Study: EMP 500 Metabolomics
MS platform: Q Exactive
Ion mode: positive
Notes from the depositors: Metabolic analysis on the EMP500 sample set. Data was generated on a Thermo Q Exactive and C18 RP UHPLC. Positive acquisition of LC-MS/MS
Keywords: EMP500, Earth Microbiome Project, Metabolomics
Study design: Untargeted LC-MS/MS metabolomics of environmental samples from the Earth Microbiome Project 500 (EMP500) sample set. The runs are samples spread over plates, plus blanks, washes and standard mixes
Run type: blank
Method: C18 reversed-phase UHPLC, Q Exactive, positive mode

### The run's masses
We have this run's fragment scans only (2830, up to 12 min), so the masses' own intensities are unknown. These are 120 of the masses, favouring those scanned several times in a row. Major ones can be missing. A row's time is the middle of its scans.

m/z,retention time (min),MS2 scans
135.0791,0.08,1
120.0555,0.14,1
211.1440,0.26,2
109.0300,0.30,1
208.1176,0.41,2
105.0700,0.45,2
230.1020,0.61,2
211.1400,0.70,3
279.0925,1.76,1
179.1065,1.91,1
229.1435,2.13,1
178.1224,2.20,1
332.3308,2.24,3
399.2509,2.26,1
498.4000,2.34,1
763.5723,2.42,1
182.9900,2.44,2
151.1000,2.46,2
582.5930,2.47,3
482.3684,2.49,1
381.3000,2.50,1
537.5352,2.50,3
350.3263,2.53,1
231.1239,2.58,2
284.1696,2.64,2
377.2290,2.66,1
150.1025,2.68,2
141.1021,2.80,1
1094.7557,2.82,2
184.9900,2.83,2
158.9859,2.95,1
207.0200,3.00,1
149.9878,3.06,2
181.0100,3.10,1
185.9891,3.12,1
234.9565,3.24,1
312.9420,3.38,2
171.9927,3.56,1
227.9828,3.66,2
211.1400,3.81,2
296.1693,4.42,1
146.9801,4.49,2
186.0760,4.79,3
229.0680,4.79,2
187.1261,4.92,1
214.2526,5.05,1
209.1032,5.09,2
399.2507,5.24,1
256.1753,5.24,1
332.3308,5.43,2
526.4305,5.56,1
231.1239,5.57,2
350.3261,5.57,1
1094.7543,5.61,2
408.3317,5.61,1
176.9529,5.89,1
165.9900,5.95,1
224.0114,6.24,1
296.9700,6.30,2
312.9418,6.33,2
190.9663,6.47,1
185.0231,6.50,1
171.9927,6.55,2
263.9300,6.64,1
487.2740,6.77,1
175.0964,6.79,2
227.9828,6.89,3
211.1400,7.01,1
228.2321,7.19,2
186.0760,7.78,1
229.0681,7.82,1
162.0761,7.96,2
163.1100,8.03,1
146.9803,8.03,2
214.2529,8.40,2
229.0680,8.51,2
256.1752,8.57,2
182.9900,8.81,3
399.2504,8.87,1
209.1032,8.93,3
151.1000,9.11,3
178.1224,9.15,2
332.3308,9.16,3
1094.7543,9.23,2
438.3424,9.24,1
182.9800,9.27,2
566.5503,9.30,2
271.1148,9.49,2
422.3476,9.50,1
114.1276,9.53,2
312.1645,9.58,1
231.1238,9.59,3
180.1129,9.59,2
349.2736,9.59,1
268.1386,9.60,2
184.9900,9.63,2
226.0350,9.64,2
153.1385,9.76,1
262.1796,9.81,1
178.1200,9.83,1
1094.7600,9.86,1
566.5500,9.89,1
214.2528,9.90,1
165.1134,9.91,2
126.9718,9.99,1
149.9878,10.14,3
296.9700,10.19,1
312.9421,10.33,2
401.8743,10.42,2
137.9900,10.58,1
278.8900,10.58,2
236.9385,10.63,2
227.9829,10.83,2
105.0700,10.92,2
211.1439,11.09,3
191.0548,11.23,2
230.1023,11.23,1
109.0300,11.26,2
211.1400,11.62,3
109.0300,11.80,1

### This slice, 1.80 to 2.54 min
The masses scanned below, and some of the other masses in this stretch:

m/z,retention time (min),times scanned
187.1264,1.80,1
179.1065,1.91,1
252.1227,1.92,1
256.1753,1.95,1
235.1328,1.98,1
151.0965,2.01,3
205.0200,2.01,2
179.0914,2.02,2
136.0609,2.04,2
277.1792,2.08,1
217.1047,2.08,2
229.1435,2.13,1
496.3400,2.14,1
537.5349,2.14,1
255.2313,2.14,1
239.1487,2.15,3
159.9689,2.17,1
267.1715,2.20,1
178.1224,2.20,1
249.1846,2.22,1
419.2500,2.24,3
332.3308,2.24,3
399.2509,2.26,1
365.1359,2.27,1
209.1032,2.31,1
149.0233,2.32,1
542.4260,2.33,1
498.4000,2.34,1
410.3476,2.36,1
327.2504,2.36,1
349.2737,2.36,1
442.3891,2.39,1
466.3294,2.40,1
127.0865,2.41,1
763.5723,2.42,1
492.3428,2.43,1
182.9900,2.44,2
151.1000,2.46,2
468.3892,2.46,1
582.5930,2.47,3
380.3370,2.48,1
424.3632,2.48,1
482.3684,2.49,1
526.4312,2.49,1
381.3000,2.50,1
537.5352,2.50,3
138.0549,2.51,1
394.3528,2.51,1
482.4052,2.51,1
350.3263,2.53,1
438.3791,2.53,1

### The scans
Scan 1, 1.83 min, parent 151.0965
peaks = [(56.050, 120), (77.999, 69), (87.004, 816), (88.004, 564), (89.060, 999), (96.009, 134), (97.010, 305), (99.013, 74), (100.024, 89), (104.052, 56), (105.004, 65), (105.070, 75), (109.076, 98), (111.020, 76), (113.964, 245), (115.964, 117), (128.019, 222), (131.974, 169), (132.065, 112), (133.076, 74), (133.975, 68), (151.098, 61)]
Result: Tentatively Triethylene glycol, OCCOCCOCCO or a related isomer (C6H14O4, [M+H]+). Much of the strong signal is not assigned to this ion.

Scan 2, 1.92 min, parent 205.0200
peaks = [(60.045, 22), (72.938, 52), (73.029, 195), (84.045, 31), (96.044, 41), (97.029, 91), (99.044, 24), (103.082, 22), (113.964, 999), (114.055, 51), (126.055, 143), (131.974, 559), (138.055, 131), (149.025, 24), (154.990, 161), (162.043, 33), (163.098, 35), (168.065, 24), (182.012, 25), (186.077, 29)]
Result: Likely iron adduct ion: FeC4H13N4S+.

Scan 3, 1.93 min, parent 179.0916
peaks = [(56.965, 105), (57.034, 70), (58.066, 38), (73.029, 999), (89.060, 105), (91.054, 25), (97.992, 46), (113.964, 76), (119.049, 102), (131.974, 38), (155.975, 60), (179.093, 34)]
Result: Best ion formula, uncertain: C7H15O5+.
Peak formulas, by exact mass: 57.034: C3H5O+; 73.029: C3H5O2+; 89.060: C4H9O2+ (C3H6O3 lost); 179.093: C7H15O5+ precursor
Ranked candidates for C7H14O5 [M+H]+: 2-[2-(2-hydroxyethoxy)ethoxy]ethyl formate, O=COCCOCCOCCO, p=0.22; other, p=0.78

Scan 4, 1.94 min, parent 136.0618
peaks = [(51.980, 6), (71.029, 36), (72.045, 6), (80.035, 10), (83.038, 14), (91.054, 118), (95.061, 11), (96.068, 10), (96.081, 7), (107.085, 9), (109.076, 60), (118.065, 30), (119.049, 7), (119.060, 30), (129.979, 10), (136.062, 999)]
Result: Best ion formula, uncertain: C5H6N5+.

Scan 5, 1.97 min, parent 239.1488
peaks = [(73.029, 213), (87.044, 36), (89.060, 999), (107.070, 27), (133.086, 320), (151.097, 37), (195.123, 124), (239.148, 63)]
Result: [M+H]+ of C10H22O6, probably pentaethylene glycol, OCCOCCOCCOCCOCCO. Class: Organooxygen compounds.
Peak formulas, by exact mass: 73.029: C3H5O2+; 89.060: C4H9O2+ (*CCOCCO); 133.086: C6H13O3+ (*CCOCCOCCO); 195.123: C8H19O5+ (C2H4O lost); 239.148: C10H23O6+ precursor
Ranked candidates for C10H22O6 [M+H]+: pentaethylene glycol, OCCOCCOCCOCCOCCO, p=0.88; other, p=0.12

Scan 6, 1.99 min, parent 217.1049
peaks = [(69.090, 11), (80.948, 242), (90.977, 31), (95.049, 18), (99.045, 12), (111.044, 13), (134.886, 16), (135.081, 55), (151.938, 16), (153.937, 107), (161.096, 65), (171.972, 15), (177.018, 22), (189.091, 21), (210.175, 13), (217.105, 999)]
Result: Likely inorganic or metal-containing ion.

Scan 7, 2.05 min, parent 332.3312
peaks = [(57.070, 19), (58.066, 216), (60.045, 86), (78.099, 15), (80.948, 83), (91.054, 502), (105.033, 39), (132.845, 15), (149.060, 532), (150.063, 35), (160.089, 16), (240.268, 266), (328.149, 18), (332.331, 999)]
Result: The ion is C23H42N+. Class: Benzene and substituted derivatives.
Peak formulas, by exact mass: 58.066: C3H8N+; 91.054: C7H7+; 240.268: C16H34N+ (C7H8 lost); 332.331: C23H42N+ precursor

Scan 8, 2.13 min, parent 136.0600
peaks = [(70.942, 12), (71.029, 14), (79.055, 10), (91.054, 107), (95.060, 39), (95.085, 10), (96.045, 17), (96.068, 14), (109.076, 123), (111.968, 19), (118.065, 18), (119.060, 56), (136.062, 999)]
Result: Formula: undetermined. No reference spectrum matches.

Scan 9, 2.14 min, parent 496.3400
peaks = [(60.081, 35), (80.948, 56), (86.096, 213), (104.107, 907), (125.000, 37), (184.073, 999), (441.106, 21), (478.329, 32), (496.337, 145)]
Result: Fragments are those of a lysophosphatidylcholine. Mass fits LPC 16:0, C24H50NO7P, as [M+H]+.
Peak formulas, by exact mass: 86.096: C5H12N+; 104.107: C5H14NO+; 184.073: C5H15NO4P+; 496.337: C24H51NO7P+ precursor

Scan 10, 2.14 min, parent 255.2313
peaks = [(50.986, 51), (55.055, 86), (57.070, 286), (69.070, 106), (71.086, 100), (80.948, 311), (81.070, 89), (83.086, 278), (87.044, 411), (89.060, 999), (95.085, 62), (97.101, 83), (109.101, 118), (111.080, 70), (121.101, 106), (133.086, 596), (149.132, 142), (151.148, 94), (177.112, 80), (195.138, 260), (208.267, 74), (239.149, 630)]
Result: Likely formula C16H30O2 ([M+H]+, ion C16H31O2+).
Peak formulas, by exact mass: 55.055: C4H7+; 57.070: C4H9+; 69.070: C5H9+; 71.086: C5H11+; 81.070: C6H9+; 83.086: C6H11+; 87.044: C4H7O2+; 95.085: C7H11+; 97.101: C7H13+; 109.101: C8H13+; 111.080: C7H11O+; 121.101: C9H13+; 151.148: C11H19+

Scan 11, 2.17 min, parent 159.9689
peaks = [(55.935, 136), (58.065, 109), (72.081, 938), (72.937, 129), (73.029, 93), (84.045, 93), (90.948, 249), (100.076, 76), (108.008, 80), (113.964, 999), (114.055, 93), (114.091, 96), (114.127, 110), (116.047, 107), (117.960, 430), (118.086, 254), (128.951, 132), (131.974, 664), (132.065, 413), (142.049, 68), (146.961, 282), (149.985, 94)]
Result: Likely inorganic or metal-containing ion. This scan alone may not settle the call.

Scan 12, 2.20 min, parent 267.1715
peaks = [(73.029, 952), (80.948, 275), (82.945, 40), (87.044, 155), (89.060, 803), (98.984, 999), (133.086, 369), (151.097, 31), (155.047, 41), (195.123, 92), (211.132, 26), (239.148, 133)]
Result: Tentatively Tributyl phosphate, CCCCOP(=O)(OCCCC)OCCCC or a related isomer (C12H27O4P, [M+H]+).

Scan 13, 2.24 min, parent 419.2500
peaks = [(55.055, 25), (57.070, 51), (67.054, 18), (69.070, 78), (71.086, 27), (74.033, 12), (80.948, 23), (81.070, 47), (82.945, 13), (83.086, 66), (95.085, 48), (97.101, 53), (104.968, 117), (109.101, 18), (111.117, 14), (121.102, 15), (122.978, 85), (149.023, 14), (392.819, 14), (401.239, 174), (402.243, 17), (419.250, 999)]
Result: Low-mass fragments fit 121.102 C9H13+, 111.117 C8H15+, 109.101 C8H13+, 97.101 C7H13+, 95.085 C7H11+, 83.086 C6H11+, 81.070 C6H9+, 71.086 C5H11+, 69.070 C5H9+, 67.054 C5H7+, 57.070 C4H9+, 55.055 C4H7+. Formula: undetermined. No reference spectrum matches.

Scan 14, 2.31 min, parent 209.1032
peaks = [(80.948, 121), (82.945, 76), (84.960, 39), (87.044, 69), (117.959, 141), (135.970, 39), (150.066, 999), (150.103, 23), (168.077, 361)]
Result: Low-mass fragments fit 87.044 C4H7O2+. Tentative formulas, best first: C9H13N4O2+, score 0.38. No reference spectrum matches.

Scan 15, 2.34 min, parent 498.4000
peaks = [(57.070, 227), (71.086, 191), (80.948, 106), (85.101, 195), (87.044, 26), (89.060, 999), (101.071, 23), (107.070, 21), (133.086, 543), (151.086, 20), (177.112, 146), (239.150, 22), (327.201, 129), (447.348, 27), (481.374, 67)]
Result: Likely formula C25H52O8 ([M+NH4]+, ion C25H56NO8+). Class: Organooxygen compounds.
Peak formulas, by exact mass: 57.070: C4H9+; 71.086: C5H11+; 85.101: C6H13+; 89.060: C4H9O2+; 133.086: C6H13O3+; 177.112: C8H17O4+; 327.201: C14H31O8+; 481.374: C25H53O8+ (NH3 lost)

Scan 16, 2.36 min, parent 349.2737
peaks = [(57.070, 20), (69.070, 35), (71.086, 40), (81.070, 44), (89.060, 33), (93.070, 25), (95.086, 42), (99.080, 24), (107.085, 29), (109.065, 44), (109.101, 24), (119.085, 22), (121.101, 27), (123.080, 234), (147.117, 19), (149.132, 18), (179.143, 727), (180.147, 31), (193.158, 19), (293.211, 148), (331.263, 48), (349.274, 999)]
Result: Tentatively 12,15-Epoxy-13,14-dimethyleicosa-10,12,14-trienoic acid, CCCCCc1oc(C=CCCCCCCCCC(=O)O)c(C)c1C or a related isomer (C22H36O3, [M+H]+).
Peak formulas, by exact mass: 69.070: C5H9+; 71.086: C5H11+; 81.070: C6H9+; 95.086: C7H11+; 109.065: C7H9O+; 123.080: C8H11O+; 179.143: C12H19O+; 293.211: C18H29O3+ (C4H8 lost); 331.263: C22H35O2+ (H2O lost); 349.274: C22H37O3+ precursor

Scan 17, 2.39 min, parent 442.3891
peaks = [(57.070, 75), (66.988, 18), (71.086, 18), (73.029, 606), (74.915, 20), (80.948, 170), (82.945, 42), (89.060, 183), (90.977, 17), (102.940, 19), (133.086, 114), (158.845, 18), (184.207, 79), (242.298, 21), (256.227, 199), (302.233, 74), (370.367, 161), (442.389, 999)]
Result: Best ion formula, uncertain: C26H52NO4+. This scan alone may not settle the call.
Peak formulas, by exact mass: 57.070: C4H9+; 73.029: C3H5O2+; 184.207: C12H26N+; 256.227: C15H30NO2+; 302.233: C16H32NO4+; 370.367: C23H48NO2+ (C3H4O2 lost); 442.389: C26H52NO4+ precursor

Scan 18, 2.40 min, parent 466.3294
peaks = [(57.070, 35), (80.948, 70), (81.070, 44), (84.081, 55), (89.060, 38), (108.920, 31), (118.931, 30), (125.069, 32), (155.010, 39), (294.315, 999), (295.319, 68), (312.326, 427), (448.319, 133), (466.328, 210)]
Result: Likely formula C23H48NO6P ([M+H]+, ion C23H49NO6P+). Class: Glycerophospholipids.
Peak formulas, by exact mass: 81.070: C6H9+; 84.081: C5H10N+; 294.315: C20H40N+; 312.326: C20H42NO+; 448.319: C23H47NO5P+ (H2O lost); 466.328: C23H49NO6P+ precursor
Ranked candidates for C23H48NO6P [M+H]+: CCCCCCCCC=CCCCCCCCCNCCOP(=O)(O)OCC(O)CO (in silico), p=0.09; other, p=0.91

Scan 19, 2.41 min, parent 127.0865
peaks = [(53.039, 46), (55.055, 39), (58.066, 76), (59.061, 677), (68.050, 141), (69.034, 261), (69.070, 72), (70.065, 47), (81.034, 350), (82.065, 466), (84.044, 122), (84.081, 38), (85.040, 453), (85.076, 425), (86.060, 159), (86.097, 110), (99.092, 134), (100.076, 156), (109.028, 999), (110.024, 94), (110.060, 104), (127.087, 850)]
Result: Likely formula C6H10N2O ([M+H]+, ion C6H11N2O+).
Peak formulas, by exact mass: 53.039: C4H5+ (C2H6N2O lost); 58.066: C3H8N+ (C3H3NO lost); 59.061: C2H7N2+ (C4H4O lost); 68.050: C4H6N+ (C2H5NO lost); 69.034: C4H5O+ (C2H6N2 lost); 69.070: C5H9+ (CH2N2O lost); 70.065: C4H8N+ (C2H3NO lost); 81.034: C5H5O+ (CH6N2 lost); 82.065: C5H8N+ (CH3NO lost); 84.044: C4H6NO+ (C2H5N lost); 85.040: C3H5N2O+ (C3H6 lost); 85.076: C4H9N2+ (C2H2O lost); 86.060: C4H8NO+ (C2H3N lost); 99.092: C5H11N2+ (CO lost); 100.076: C5H10NO+ (HCN lost); 110.060: C6H8NO+ (NH3 lost); 127.087: C6H11N2O+ precursor
Ranked candidates for C6H10N2O [M+H]+: 2,4-dimethyl-4,5-dihydro-1H-pyrimidin-6-one, CC1=NC(C)CC(=O)N1, p=0.32; 2,5-dimethyl-4,5-dihydro-1H-pyrimidin-6-one, CC1=NCC(C)C(=O)N1, p=0.12; 2-methyl-1,4,5,6-tetrahydro-1,3-diazepin-7-one, CC1=NCCCC(=O)N1, p=0.05; other, p=0.51

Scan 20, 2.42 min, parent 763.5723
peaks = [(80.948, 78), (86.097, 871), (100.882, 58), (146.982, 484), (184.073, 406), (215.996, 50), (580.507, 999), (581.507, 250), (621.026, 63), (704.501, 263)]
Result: Lipid SM 37:3;O2 (C42H81N2O6P, [M+Na]+); chains and positions are not fixed.
Peak formulas, by exact mass: 86.097: C5H12N+; 146.982: C2H5NaO4P+; 704.501: C39H72NNaO6P+ (C3H9N lost)

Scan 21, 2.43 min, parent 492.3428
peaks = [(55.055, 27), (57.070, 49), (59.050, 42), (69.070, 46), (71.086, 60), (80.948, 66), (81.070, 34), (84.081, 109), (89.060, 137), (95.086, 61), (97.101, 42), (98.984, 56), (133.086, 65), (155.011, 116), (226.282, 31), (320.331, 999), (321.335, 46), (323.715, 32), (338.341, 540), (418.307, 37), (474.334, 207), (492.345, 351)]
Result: Probably LPE O-20:2, C25H50NO6P, as [M+H]+.
Peak formulas, by exact mass: 57.070: C4H9+; 59.050: C3H7O+; 69.070: C5H9+; 71.086: C5H11+; 84.081: C5H10N+; 95.086: C7H11+; 97.101: C7H13+; 98.984: H4O4P+; 155.011: C3H8O5P+; 320.331: C22H42N+; 338.341: C22H44NO+; 474.334: C25H49NO5P+ (H2O lost); 492.345: C25H51NO6P+ precursor

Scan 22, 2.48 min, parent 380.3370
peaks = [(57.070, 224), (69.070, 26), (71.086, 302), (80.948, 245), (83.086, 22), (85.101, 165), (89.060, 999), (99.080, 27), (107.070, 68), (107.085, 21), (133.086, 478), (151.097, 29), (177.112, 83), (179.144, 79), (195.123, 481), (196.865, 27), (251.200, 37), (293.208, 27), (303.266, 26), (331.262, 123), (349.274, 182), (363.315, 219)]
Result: 3,6,9,12-Tetraoxatetracosan-1-ol, CCCCCCCCCCCCOCCOCCOCCOCCO or a close isomer (C20H42O5, [M+NH4]+). Class: Organooxygen compounds.
Peak formulas, by exact mass: 57.070: C4H9+; 71.086: C5H11+; 85.101: C6H13+; 107.070: C4H11O3+; 179.144: C12H19O+; 195.123: C8H19O5+
Ranked candidates for C20H42O5 [M+NH4]+: 3,6,9,12-Tetraoxatetracosan-1-ol, CCCCCCCCCCCCOCCOCCOCCOCCO, p=0.39; 2-[2-[2-[2-(5-methylundecoxy)ethoxy]ethoxy]ethoxy]ethanol, CCCCCCC(C)CCCCOCCOCCOCCOCCO, p=0.05; other, p=0.56

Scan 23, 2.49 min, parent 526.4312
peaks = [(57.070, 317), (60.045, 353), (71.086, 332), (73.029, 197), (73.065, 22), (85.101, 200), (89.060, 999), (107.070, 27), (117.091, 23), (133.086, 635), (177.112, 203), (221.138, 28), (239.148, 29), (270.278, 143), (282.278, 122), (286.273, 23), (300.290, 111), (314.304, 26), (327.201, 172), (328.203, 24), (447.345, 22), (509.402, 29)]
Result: The ion is C27H60NO8+. Class: Organooxygen compounds.
Peak formulas, by exact mass: 57.070: C4H9+; 71.086: C5H11+; 73.029: C3H5O2+; 85.101: C6H13+; 270.278: C17H36NO+; 282.278: C18H36NO+; 327.201: C14H31O8+

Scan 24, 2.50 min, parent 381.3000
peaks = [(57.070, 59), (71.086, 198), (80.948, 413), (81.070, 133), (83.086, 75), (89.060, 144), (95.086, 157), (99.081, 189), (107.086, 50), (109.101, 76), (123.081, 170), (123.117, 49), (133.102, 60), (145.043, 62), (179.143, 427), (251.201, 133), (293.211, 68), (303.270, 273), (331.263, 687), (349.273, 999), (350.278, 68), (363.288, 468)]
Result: The ion is C23H41O4+.
Peak formulas, by exact mass: 57.070: C4H9+; 71.086: C5H11+; 81.070: C6H9+; 83.086: C6H11+; 95.086: C7H11+; 99.081: C6H11O+; 107.086: C8H11+; 109.101: C8H13+; 123.081: C8H11O+; 123.117: C9H15+; 133.102: C10H13+; 179.143: C12H19O+; 251.201: C16H27O2+; 293.211: C18H29O3+ (C5H12O lost); 303.270: C21H35O+ (C2H6O3 lost); 331.263: C22H35O2+; 349.273: C22H37O3+ (CH4O lost); 363.288: C23H39O3+ (H2O lost)

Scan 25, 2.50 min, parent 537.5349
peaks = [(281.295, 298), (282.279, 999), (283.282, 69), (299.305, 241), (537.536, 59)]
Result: Likely formula C34H68N2O2 ([M+H]+, ion C34H69N2O2+). Class: Fatty Acyls.
Peak formulas, by exact mass: 281.295: C18H37N2+; 282.279: C18H36NO+; 299.305: C18H39N2O+; 537.536: C34H69N2O2+ precursor
Ranked candidates for C34H68N2O2 [M+H]+: N-[2-(hexadecanoylamino)ethyl]hexadecanamide, CCCCCCCCCCCCCCCC(=O)NCCNC(=O)CCCCCCCCCCCCCCC, p=0.52; other, p=0.48

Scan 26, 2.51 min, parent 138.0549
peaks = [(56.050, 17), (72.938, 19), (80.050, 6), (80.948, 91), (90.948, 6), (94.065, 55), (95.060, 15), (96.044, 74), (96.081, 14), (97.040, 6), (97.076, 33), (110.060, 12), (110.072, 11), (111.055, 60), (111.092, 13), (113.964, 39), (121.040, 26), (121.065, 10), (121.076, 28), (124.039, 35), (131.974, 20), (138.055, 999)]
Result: The ion is C7H8NO2+.

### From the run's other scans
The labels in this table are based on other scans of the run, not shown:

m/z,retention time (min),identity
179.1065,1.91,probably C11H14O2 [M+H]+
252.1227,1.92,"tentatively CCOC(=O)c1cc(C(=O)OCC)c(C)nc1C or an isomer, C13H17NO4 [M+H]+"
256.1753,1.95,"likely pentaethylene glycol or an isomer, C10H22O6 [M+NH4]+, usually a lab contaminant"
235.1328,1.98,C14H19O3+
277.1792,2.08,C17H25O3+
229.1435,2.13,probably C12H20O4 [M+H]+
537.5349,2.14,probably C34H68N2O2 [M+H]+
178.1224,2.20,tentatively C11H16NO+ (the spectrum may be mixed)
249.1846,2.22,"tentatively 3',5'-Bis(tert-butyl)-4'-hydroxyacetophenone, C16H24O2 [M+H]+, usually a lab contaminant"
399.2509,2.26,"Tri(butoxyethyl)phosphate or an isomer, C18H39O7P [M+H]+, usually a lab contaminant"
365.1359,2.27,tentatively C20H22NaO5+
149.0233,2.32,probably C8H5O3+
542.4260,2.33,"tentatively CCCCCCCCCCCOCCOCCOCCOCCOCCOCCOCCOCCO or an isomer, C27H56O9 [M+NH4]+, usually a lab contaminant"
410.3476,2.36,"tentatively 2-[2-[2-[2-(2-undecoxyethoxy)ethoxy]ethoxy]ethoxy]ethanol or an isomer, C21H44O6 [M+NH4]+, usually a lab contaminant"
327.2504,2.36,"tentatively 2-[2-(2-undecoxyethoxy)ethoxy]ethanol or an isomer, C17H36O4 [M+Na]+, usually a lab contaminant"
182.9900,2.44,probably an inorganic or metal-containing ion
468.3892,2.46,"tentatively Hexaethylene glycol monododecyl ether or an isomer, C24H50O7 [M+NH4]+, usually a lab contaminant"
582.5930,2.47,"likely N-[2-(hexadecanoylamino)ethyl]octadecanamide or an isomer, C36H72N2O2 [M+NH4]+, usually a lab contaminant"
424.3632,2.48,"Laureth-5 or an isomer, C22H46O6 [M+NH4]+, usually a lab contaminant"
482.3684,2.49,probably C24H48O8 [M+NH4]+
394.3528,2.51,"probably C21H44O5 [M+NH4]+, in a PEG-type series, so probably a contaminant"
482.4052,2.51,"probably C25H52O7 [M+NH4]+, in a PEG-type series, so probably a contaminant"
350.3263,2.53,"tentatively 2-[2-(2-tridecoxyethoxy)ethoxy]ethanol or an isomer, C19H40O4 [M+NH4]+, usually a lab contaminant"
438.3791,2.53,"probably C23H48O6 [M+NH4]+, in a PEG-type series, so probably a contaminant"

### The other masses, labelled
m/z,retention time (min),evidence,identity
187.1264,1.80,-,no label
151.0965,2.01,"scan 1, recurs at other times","tentatively Triethylene glycol or an isomer, C6H14O4 [M+H]+ (the spectrum may be mixed), usually a lab contaminant (perhaps background, or a peak's tail)"
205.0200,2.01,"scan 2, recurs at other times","probably an iron adduct ion (perhaps background, or a peak's tail)"
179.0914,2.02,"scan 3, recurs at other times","tentatively C7H15O5+ (perhaps background, or a peak's tail)"
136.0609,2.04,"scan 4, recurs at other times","tentatively C5H6N5+ (perhaps background, or a peak's tail)"
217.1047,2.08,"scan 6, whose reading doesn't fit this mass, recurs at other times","no label (perhaps background, or a peak's tail)"
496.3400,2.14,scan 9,"LPC 16:0, C24H50NO7P [M+H]+"
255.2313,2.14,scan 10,probably C16H30O2 [M+H]+
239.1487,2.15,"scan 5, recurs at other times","likely pentaethylene glycol, C10H22O6 [M+H]+, usually a lab contaminant (perhaps background, or a peak's tail)"
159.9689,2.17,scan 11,probably an inorganic or metal-containing ion
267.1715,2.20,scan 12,"tentatively Tributyl phosphate or an isomer, C12H27O4P [M+H]+, usually a lab contaminant"
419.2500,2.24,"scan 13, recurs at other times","no label (perhaps background, or a peak's tail)"
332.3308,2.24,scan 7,C23H42N+
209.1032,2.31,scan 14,no label
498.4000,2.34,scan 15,probably C25H52O8 [M+NH4]+
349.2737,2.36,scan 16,"tentatively 12,15-Epoxy-13,14-dimethyleicosa-10,12,14-trienoic acid or an isomer, C22H36O3 [M+H]+"
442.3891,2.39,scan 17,tentatively C26H52NO4+
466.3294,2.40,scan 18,probably C23H48NO6P [M+H]+
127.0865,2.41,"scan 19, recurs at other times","probably C6H10N2O [M+H]+ (perhaps background, or a peak's tail)"
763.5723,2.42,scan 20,"SM 37:3;O2, C42H81N2O6P [M+Na]+"
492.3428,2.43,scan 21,"likely LPE O-20:2, C25H50NO6P [M+H]+"
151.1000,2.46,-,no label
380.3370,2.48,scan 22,"3,6,9,12-Tetraoxatetracosan-1-ol or an isomer, C20H42O5 [M+NH4]+, usually a lab contaminant"
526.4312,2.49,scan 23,"C27H60NO8+, in a PEG-type series, so probably a contaminant"
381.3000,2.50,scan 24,C23H41O4+
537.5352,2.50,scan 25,probably C34H68N2O2 [M+H]+
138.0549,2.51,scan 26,probably C7H8NO2+